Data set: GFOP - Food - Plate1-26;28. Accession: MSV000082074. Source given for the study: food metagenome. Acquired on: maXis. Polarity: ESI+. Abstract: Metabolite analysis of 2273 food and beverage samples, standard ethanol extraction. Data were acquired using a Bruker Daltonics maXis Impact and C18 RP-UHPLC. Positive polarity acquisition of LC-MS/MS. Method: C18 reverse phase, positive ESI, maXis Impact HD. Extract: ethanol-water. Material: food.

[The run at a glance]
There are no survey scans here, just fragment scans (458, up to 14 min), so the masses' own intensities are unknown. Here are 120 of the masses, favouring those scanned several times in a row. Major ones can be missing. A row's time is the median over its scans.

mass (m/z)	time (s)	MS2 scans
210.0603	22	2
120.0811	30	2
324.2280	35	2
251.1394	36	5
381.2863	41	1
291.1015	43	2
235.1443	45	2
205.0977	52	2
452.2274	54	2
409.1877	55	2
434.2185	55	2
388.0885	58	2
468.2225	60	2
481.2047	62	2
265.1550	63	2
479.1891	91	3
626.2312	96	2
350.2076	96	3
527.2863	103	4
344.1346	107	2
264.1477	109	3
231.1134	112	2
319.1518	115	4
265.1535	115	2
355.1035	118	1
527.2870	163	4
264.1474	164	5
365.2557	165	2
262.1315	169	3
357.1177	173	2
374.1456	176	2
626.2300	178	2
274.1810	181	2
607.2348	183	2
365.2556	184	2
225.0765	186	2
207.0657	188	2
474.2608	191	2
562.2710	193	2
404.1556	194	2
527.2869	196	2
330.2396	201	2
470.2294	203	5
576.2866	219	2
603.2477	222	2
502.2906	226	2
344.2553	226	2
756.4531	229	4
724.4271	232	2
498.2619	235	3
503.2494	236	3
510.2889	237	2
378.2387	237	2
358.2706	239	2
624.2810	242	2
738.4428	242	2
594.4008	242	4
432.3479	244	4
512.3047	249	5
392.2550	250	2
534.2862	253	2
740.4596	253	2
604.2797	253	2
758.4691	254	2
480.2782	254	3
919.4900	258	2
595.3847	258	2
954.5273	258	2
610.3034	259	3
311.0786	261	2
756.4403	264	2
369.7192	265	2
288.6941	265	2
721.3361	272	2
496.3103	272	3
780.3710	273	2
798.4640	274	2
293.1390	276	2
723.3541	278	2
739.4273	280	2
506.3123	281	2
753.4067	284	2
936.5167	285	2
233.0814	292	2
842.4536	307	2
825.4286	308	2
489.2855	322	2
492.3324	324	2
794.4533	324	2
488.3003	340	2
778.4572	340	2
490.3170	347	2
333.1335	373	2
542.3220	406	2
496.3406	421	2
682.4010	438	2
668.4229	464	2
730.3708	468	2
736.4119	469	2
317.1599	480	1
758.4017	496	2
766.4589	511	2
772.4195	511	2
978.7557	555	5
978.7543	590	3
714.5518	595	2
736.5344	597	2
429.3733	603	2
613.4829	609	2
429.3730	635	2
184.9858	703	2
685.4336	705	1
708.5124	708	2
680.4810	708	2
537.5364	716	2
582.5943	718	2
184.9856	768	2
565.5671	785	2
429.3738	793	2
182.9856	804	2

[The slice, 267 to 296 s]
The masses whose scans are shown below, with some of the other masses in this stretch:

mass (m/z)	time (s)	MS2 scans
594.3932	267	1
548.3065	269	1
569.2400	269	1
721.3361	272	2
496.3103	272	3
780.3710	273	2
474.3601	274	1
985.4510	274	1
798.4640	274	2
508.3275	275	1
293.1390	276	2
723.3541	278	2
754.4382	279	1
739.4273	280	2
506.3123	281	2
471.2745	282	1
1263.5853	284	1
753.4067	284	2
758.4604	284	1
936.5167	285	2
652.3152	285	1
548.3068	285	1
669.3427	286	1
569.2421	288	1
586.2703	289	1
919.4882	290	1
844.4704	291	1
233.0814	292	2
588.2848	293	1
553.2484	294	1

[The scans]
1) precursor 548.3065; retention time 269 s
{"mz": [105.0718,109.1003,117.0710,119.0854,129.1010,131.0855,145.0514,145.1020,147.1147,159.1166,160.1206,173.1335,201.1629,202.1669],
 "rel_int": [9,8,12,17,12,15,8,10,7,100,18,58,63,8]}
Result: Best ion formula, uncertain: C26H46NO11+. (p = 0.79).
Annotated peaks: 173.1335: C13H17+; 159.1166: C12H15+; 145.1020: C11H13+; 131.0855: C10H11+; 119.0854: C9H11+; 117.0710: C9H9+

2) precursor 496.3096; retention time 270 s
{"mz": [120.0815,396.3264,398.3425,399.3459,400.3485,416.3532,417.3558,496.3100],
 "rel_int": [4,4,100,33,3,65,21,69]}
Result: Best ion formula, uncertain: C27H46NO5S+. (p = 0.60).
Annotated peaks: 496.3100: C27H46NO5S+ precursor; 416.3532: C27H46NO2+ (loss of SO3); 398.3425: C27H44NO+ (loss of H2O4S); 396.3264: C27H42NO+
Chance of each structure for C27H45NO5S [M+H]+: CC(C)CCCC(C)C1CCC2C3CC(=NO)C4=CC(OS(=O)(=O)O)CCC4(C)C3CCC12C 10%; CC1CCC2C(C)C3CCC4C(CC5C4CC(O)C4CC(OS(=O)(=O)O)CCC45C)C3CN2C1 (in silico) 5%; other 85%

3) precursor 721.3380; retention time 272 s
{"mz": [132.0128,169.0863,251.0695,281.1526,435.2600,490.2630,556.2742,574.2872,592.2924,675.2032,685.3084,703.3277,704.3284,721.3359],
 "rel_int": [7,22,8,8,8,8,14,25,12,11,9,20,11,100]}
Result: Losses from the precursor: H2O to 703.3277.

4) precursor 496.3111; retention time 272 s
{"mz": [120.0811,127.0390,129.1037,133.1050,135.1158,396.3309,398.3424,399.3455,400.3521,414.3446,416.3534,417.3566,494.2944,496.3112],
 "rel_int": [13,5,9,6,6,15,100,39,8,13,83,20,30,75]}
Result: Best ion formula, uncertain: C27H46NO5S+. (p = 0.60). Likely class: Steroids and steroid derivatives.
Annotated peaks: 496.3112: C27H46NO5S+ precursor; 416.3534: C27H46NO2+ (loss of SO3); 398.3424: C27H44NO+ (loss of H2O4S); 396.3309: C24H46NOS+ (loss of C3O4); 133.1050: C7H17S+; 127.0390: C6H7O3+; 120.0811: C8H10N+
Chance of each structure for C27H45NO5S [M+H]+: CC(C)CCCC(C)C1CCC2C3CC(=NO)C4=CC(OS(=O)(=O)O)CCC4(C)C3CCC12C 10%; CC1CCC2C(C)C3CCC4C(CC5C4CC(O)C4CC(OS(=O)(=O)O)CCC45C)C3CN2C1 (in silico) 5%; other 85%

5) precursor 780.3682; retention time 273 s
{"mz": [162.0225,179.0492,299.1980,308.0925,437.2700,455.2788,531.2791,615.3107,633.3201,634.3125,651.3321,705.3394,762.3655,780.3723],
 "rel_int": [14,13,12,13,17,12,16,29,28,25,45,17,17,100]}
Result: Losses from the precursor: C2H5NO2 to 705.3394, C6H10O4 to 634.3125.

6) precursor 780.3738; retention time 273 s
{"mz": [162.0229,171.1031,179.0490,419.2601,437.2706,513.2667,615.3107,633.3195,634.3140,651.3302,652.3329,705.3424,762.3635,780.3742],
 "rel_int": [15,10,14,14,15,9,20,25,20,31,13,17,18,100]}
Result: Losses from the precursor: H2O to 762.3635, C2H5NO2 to 705.3424, C5H7NO3 to 651.3302, C6H10O4 to 634.3140. Fragments with one fitting formula: 171.1031 C9H15O3+.

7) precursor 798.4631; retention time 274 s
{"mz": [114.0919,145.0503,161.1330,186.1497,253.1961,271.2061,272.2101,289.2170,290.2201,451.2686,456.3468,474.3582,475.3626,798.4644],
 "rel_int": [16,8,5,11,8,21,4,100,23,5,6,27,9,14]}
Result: C41H68NO14+; most likely C41H67NO14 as [M+H]+. No structure assigned. (p = 0.77).
Annotated peaks: 798.4644: C41H68NO14+ precursor; 474.3582: C29H48NO4+; 451.2686: C25H39O7+; 289.2170: C19H29O2+; 271.2061: C19H27O+; 253.1961: C19H25+; 186.1497: C10H20NO2+; 161.1330: C12H17+; 145.0503: C6H9O4+; 114.0919: C6H12NO+

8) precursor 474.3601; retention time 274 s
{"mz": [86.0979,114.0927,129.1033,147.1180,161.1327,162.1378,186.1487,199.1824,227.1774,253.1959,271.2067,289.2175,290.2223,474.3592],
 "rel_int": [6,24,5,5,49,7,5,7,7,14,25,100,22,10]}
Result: Composition C29H48NO4+; not identified further. (p = 0.90). Likely class: Steroids and steroid derivatives. This scan alone may not settle the call.
Annotated peaks: 474.3592: C29H48NO4+ precursor; 289.2175: C19H29O2+; 271.2067: C19H27O+; 253.1959: C19H25+; 186.1487: C10H20NO2+; 161.1327: C12H17+; 147.1180: C11H15+; 114.0927: C6H12NO+

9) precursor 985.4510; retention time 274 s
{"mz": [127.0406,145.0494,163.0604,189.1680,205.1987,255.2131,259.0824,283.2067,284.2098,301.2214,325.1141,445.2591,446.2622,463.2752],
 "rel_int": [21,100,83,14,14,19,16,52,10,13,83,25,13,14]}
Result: C44H73O24+; most likely C44H72O24 as [M+H]+. No structure assigned. (p = 0.92).
Annotated peaks: 446.2622: C33H34O+•; 445.2591: C26H37O6+; 325.1141: C12H21O10+; 283.2067: C20H27O+; 259.0824: C11H15O7+; 255.2131: C19H27+; 163.0604: C6H11O5+; 145.0494: C6H9O4+
Chance of each structure for C44H72O24 [M+H]+: CC1(C(=O)OC2OC(CO)C(O)C(O)C2O)CCCC2(C)C3CCC4(OC5OC(CO)C(O)C(OC6OC(CO)C(O)C(O)C6O)C5OC5OC(CO)C(O)C(O)C5O)CC3(CCC12)CC4(C)O 23%; CC1(C(=O)OC2OC(CO)C(O)C(O)C2OC2OC(CO)C(O)C(O)C2O)CCCC2(C)C3CCC4(OC5OC(CO)C(O)C(O)C5OC5OC(CO)C(O)C(O)C5O)CC3(CCC12)CC4(C)O (in silico) 3%; other 74%

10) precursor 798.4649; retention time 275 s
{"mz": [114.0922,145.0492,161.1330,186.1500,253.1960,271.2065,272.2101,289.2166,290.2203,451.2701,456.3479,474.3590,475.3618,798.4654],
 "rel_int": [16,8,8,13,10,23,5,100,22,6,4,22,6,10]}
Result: C41H68NO14+; most likely C41H67NO14 as [M+H]+. No structure assigned. (p = 0.77). Likely class: Steroids and steroid derivatives.
Annotated peaks: 798.4654: C41H68NO14+ precursor; 474.3590: C29H48NO4+; 456.3479: C29H46NO3+; 451.2701: C25H39O7+; 289.2166: C19H29O2+; 271.2065: C19H27O+; 253.1960: C19H25+; 186.1500: C10H20NO2+; 161.1330: C12H17+; 145.0492: C6H9O4+; 114.0922: C6H12NO+

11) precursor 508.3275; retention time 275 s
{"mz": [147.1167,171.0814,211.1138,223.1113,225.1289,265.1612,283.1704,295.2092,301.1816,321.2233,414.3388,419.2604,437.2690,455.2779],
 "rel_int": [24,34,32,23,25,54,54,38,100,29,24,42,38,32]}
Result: Fragments with one fitting formula: 147.1167 C11H15+.

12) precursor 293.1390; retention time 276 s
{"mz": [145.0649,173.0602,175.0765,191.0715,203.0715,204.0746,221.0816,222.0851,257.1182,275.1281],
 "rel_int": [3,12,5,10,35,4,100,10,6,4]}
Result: Composition C16H21O5+; not identified further. (p = 1.00).
Annotated peaks: 275.1281: C16H19O4+ (loss of H2O); 257.1182: C16H17O3+ (loss of 2 H2O); 221.0816: C12H13O4+ (loss of C4H8O); 203.0715: C12H11O3+ (loss of C4H10O2); 191.0715: C11H11O3+; 175.0765: C11H11O2+; 173.0602: C11H9O2+
Chance of each structure for C16H20O5 [M+H]+: Coriandrone B, COc1cc2c(c3c1CC(O)C(C)(C)O3)C(=O)OC(C)C2 15%; C=C(C)C(O)Cc1c(OC)cc2c(c1O)C(=O)OC(C)C2 7%; COc1cc2c(c(O)c1CC1OC1(C)C)C(=O)OC(C)C2 (in silico) 5%; Coriandrone A, COc1cc2c(c3c1CC(C(C)(C)O)O3)C(=O)OC(C)C2 5%; other 68%

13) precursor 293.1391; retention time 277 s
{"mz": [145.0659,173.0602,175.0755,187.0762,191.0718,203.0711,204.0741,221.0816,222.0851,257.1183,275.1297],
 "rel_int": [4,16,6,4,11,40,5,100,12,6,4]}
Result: Composition C16H21O5+; not identified further. (p = 1.00). Likely class: Benzopyrans.
Annotated peaks: 257.1183: C16H17O3+ (loss of 2 H2O); 221.0816: C12H13O4+ (loss of C4H8O); 203.0711: C12H11O3+ (loss of C4H10O2); 191.0718: C11H11O3+; 187.0762: C12H11O2+; 175.0755: C11H11O2+; 173.0602: C11H9O2+; 145.0659: C10H9O+
Chance of each structure for C16H20O5 [M+H]+: Coriandrone B, COc1cc2c(c3c1CC(O)C(C)(C)O3)C(=O)OC(C)C2 15%; C=C(C)C(O)Cc1c(OC)cc2c(c1O)C(=O)OC(C)C2 7%; COc1cc2c(c(O)c1CC1OC1(C)C)C(=O)OC(C)C2 (in silico) 5%; Coriandrone A, COc1cc2c(c3c1CC(C(C)(C)O)O3)C(=O)OC(C)C2 5%; other 68%

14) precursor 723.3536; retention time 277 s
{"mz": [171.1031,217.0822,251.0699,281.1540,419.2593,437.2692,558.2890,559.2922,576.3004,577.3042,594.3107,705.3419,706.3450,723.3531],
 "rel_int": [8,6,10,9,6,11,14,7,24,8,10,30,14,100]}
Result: Losses from the precursor: H2O to 705.3419, C5H7NO3 to 594.3107. Fragments with one fitting formula: 171.1031 C9H15O3+.

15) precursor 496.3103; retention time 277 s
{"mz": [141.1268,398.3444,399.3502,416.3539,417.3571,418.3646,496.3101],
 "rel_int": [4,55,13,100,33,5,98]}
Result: Best ion formula, uncertain: C27H46NO5S+. (p = 0.60). Likely class: Steroids and steroid derivatives.
Annotated peaks: 496.3101: C27H46NO5S+ precursor; 416.3539: C27H46NO2+ (loss of SO3); 398.3444: C27H44NO+ (loss of H2O4S)
Chance of each structure for C27H45NO5S [M+H]+: CC(C)CCCC(C)C1CCC2C3CC(=NO)C4=CC(OS(=O)(=O)O)CCC4(C)C3CCC12C 10%; CC1CCC2C(C)C3CCC4C(CC5C4CC(O)C4CC(OS(=O)(=O)O)CCC45C)C3CN2C1 (in silico) 5%; other 85%

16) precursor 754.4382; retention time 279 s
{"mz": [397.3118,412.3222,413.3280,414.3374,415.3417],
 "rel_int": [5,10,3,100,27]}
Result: Best ion formula, uncertain: C39H64NO13+. (p = 0.51).
Annotated peaks: 414.3374: C27H44NO2+; 412.3222: C27H42NO2+; 397.3118: C27H41O2+

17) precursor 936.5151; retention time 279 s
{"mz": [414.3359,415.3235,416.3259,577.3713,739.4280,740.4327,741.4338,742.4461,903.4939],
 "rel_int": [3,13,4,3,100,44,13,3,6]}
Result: Best ion formula, uncertain: C45H78NO19+. (p = 0.89). Likely class: Steroids and steroid derivatives. This scan alone may not settle the call.
Annotated peaks: 739.4280: C39H63O13+; 415.3235: C27H43O3+

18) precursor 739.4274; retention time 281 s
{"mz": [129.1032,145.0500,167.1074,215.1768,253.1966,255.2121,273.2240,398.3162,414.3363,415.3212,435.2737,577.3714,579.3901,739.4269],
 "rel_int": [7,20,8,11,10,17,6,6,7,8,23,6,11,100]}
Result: Losses from the precursor: C12H20O10 to 415.3212. Fragments with one fitting formula: 129.1032 C6H13N2O+.

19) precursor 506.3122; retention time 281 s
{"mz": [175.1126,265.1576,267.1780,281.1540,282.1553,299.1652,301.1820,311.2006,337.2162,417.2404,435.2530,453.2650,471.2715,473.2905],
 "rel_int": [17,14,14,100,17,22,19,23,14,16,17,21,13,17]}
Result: C28H44NO7+; most likely C28H40O7 as [M+NH4]+. No structure assigned.

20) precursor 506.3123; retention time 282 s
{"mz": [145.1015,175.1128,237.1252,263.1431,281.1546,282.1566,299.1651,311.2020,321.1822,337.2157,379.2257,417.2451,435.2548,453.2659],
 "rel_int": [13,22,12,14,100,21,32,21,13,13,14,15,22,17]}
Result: C28H44NO7+; most likely C28H40O7 as [M+NH4]+. No structure assigned.

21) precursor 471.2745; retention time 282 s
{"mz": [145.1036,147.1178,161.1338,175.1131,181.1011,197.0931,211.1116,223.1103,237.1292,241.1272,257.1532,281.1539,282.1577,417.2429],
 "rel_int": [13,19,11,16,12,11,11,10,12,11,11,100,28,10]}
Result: Comes out with scan 19, and together they fit one molecule, C28H40O7, as [M+NH4]+ there and [M+H-H2O]+ here. The ion is then C28H39O6+.
Annotated peaks: 417.2429: C28H33O3+ (loss of 3 H2O); 281.1539: C19H21O2+; 237.1292: C17H17O+; 211.1116: C15H15O+; 181.1011: C14H13+; 175.1131: C12H15O+; 161.1338: C12H17+; 147.1178: C11H15+
Chance of each structure for C28H38O6 [M+H]+: Withanone, CC1=C(C)C(=O)OC(C(C)C2(O)CCC3C4C5OC5C5(O)CC=CC(=O)C5(C)C4CCC32C)C1 21%; jaborosalactone L, CC1=C(C)C(=O)OC(C(C)C2(O)CCC3C4CC5OC56CC=CC(=O)C6(CO)C4CCC32C)C1 6%; CC1=C(C)C(=O)OC(C(C)C2(O)CCC3C4C(O)C5OC56CC=CC(=O)C6(C)C4CCC32C)C1 4%; CC1=C(C)C(=O)OC(C(C)C2(O)CCC3(O)C4CC=C5C(O)C=CC(=O)C5(C)C4CCC23C)C1 3%; other 66%

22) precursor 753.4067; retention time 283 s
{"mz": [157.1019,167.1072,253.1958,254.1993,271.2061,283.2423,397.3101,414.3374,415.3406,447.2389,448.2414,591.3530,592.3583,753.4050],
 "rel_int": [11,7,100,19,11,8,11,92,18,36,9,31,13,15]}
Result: C39H61O14+; most likely C39H60O14 as [M+H]+. No structure assigned. (p = 0.78). Likely class: Steroids and steroid derivatives.
Annotated peaks: 753.4050: C39H61O14+ precursor; 591.3530: C33H51O9+; 447.2389: C25H35O7+; 397.3101: C27H41O2+; 283.2423: C21H31+; 271.2061: C19H27O+; 253.1958: C19H25+; 167.1072: C10H15O2+; 157.1019: C12H13+

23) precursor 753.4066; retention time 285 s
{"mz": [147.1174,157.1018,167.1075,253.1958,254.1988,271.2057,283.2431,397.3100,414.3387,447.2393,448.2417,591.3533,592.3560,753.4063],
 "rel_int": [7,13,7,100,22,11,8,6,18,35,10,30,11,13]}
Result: C39H61O14+; most likely C39H60O14 as [M+H]+. No structure assigned. (p = 0.80). Likely class: Steroids and steroid derivatives.
Annotated peaks: 753.4063: C39H61O14+ precursor; 591.3533: C33H51O9+; 447.2393: C25H35O7+; 397.3100: C27H41O2+; 283.2431: C21H31+; 271.2057: C19H27O+; 253.1958: C19H25+; 167.1075: C10H15O2+; 157.1018: C12H13+; 147.1174: C11H15+

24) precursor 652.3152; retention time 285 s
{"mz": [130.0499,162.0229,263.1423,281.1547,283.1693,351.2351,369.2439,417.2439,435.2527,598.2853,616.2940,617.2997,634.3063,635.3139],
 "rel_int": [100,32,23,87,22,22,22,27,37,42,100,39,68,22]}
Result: C33H50NO10S+; most likely C33H49NO10S as [M+H]+. No structure assigned. (p = 0.74).
Annotated peaks: 635.3139: C33H49NO9S+•; 634.3063: C33H48NO9S+ (loss of H2O); 616.2940: C33H46NO8S+ (loss of 2 H2O); 598.2853: C33H44NO7S+ (loss of 3 H2O); 435.2527: C28H35O4+; 369.2439: C24H33O3+; 283.1693: C19H23O2+; 281.1547: C19H21O2+; 162.0229: C5H8NO3S+; 130.0499: C5H8NO3+

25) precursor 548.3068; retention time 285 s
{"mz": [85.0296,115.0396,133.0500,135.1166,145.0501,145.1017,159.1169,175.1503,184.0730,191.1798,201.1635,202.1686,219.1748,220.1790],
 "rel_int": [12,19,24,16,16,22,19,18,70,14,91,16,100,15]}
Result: Fragments with one fitting formula: 159.1169 C12H15+, 145.1017 C11H13+, 135.1166 C10H15+, 115.0396 C5H7O3+, 85.0296 C4H5O2+.

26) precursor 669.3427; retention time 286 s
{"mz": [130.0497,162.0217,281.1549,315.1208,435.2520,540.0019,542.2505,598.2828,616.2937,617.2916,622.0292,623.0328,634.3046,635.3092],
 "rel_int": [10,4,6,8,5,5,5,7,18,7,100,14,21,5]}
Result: Appears at about the same time as scan 24, and the two masses fit one molecule, C33H49NO10S, as [M+H]+ there and [M+NH4]+ here. The ion is then C33H53N2O10S+.

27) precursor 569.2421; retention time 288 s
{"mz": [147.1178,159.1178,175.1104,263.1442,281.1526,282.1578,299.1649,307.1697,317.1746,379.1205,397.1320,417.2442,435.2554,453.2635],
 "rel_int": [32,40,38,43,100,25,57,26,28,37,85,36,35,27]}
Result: Best ion formula, uncertain: C28H41O10S+. (p = 0.56).
Annotated peaks: 397.1320: C19H25O7S+; 379.1205: C19H23O6S+; 317.1746: C19H25O4+; 307.1697: C21H23O2+; 299.1649: C19H23O3+; 263.1442: C19H19O+; 159.1178: C12H15+; 147.1178: C11H15+
Chance of each structure for C28H40O10S [M+H]+: 2,3-dihydro-3beta-O-sulfate withaferin A, CC1=C(CO)C(=O)OC(C(C)C2CCC3C4CC5OC56C(O)C(OS(=O)(=O)O)CC(=O)C6(C)C4CCC23C)C1 19%; CC1=C(C)C(=O)OC(C(C)C2(O)CCC3C4C5OC5C5(O)CC(OS(=O)(=O)O)CC(=O)C5(C)C4CCC32C)C1 6%; other 75%

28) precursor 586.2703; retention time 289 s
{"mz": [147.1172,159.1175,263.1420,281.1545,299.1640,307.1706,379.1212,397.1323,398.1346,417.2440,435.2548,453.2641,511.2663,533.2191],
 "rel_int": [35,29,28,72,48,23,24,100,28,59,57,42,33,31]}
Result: Fragments with one fitting formula: 159.1175 C12H15+, 147.1172 C11H15+.

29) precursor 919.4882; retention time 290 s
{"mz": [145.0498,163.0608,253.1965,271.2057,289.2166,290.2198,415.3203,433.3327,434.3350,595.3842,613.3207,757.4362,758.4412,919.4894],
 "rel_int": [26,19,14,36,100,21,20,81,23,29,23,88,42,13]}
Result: Composition C45H75O19+; not identified further. (p = 0.95). Likely class: Steroids and steroid derivatives.
Annotated peaks: 919.4894: C45H75O19+ precursor; 757.4362: C39H65O14+; 595.3842: C33H55O9+; 433.3327: C27H45O4+; 415.3203: C27H43O3+; 289.2166: C19H29O2+; 271.2057: C19H27O+; 253.1965: C19H25+; 163.0608: C6H11O5+; 145.0498: C6H9O4+

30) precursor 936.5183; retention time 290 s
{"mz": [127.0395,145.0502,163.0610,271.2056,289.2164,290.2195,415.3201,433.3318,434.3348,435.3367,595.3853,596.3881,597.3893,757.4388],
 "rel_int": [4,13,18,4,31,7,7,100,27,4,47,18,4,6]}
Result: Tentatively CC1CCC2(OC1)OC1CC3C4CCC5CC(OC6OC(CO)C(OC7OC(CO)C(O)C(O)C7OC7OC(CO)C(O)C(O)C7O)C(O)C6O)C(O)CC5(C)C4CCC3(C)C1C2C or a related isomer (C45H74O19, [M+NH4]+). (p = 0.52). Likely class: Steroids and steroid derivatives.
Annotated peaks: 757.4388: C39H65O14+; 595.3853: C33H55O9+; 433.3318: C27H45O4+; 415.3201: C27H43O3+; 289.2164: C19H29O2+; 163.0610: C6H11O5+; 145.0502: C6H9O4+; 127.0395: C6H7O3+

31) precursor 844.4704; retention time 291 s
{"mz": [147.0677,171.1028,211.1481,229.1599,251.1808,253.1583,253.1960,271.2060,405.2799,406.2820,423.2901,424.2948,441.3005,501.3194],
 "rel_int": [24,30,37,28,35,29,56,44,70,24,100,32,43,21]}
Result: Best ion formula, uncertain: C42H70NO16+. (p = 0.81).
Annotated peaks: 441.3005: C28H41O4+; 423.2901: C28H39O3+; 405.2799: C28H37O2+; 271.2060: C19H27O+; 253.1960: C19H25+; 251.1808: C19H23+; 229.1599: C16H21O+; 211.1481: C16H19+; 171.1028: C9H15O3+

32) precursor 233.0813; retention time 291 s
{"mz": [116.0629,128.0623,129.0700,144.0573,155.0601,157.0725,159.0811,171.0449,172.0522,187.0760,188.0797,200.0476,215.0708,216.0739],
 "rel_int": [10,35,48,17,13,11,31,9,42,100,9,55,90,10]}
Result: Composition C13H13O4+; not identified further. (p = 1.00).
Annotated peaks: 215.0708: C13H11O3+ (loss of H2O); 200.0476: C12H8O3+•; 187.0760: C12H11O2+ (loss of CH2O2); 172.0522: C11H8O2+•; 171.0449: C11H7O2+ (loss of C2H6O2); 159.0811: C11H11O+ (loss of C2H2O3); 144.0573: C10H8O+•; 129.0700: C10H9+; 128.0623: C10H8+•

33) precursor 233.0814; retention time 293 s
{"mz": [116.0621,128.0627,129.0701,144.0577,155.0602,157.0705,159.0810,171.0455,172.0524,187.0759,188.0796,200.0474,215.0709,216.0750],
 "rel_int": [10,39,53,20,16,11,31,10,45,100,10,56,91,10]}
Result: Composition C13H13O4+; not identified further. (p = 1.00).
Annotated peaks: 215.0709: C13H11O3+ (loss of H2O); 200.0474: C12H8O3+•; 187.0759: C12H11O2+ (loss of CH2O2); 172.0524: C11H8O2+•; 171.0455: C11H7O2+ (loss of C2H6O2); 159.0810: C11H11O+ (loss of C2H2O3); 144.0577: C10H8O+•; 129.0701: C10H9+; 128.0627: C10H8+•; 116.0621: C9H8+•

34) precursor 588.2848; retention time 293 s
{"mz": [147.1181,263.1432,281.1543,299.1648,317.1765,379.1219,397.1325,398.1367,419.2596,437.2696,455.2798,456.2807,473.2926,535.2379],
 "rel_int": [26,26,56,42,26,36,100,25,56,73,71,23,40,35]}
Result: Fragments with one fitting formula: 147.1181 C11H15+.

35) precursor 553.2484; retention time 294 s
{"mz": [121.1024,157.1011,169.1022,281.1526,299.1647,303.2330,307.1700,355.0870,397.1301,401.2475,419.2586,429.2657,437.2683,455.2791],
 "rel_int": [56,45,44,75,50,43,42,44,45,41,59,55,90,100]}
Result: Formula candidates: C28H43O7P2+, score 0.78. If right, neutral C28H42O7P2, [M+H]+. Assuming C28H43O7P2+: fragment formulas: 437.2683 C28H37O4+, 355.0870 C16H21O5P2+, 307.1700 C21H23O2+, 303.2330 C20H31O2+, 299.1647 C19H23O3+, 169.1022 C13H13+, 157.1011 C12H13+, 121.1024 C9H13+.

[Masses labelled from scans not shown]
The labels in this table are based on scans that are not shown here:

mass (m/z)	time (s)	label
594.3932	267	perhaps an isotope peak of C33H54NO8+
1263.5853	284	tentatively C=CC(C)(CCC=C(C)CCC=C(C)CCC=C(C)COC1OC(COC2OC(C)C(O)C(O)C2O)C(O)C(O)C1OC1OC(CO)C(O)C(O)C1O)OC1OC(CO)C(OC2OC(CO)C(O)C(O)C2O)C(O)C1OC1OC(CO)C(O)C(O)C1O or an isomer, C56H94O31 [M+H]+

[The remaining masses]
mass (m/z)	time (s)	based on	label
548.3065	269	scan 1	tentatively C26H46NO11+
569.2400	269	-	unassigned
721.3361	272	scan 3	unassigned
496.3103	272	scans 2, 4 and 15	tentatively C27H46NO5S+
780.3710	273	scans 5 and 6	unassigned
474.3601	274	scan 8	probably C29H48NO4+
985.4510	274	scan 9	probably C44H72O24 [M+H]+
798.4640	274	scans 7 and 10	probably C41H67NO14 [M+H]+
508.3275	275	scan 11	unassigned
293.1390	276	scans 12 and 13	C16H21O5+
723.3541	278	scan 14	unassigned
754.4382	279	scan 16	tentatively C39H64NO13+
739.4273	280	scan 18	unassigned
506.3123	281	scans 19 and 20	probably C28H40O7 [M+NH4]+
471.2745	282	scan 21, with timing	probably [M+H-H2O]+ of the molecule that gives 506.3123 (C28H40O7)
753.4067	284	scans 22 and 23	probably C39H60O14 [M+H]+
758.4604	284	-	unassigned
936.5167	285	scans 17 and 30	tentatively CC1CCC2(OC1)OC1CC3C4CCC5CC(OC6OC(CO)C(OC7OC(CO)C(O)C(O)C7OC7OC(CO)C(O)C(O)C7O)C(O)C6O)C(O)CC5(C)C4CCC3(C)C1C2C or an isomer, C45H74O19 [M+NH4]+
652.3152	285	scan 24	probably C33H49NO10S [M+H]+
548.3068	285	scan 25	unassigned
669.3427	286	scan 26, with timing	probably [M+NH4]+ of the molecule that gives 652.3152 (C33H49NO10S)
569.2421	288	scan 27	tentatively C28H41O10S+
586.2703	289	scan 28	unassigned
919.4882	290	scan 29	C45H75O19+
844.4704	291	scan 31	tentatively C42H70NO16+
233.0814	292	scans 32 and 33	C13H13O4+
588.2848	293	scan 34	unassigned
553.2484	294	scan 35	unassigned

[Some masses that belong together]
- At 281 s, 2 masses probably come from one molecule, C28H40O7: 506.3123 [M+NH4]+ and 471.2745 [M+H-H2O]+.
- At 285 s, 2 masses probably come from one molecule, C33H49NO10S: 652.3152 [M+H]+ and 669.3427 [M+NH4]+.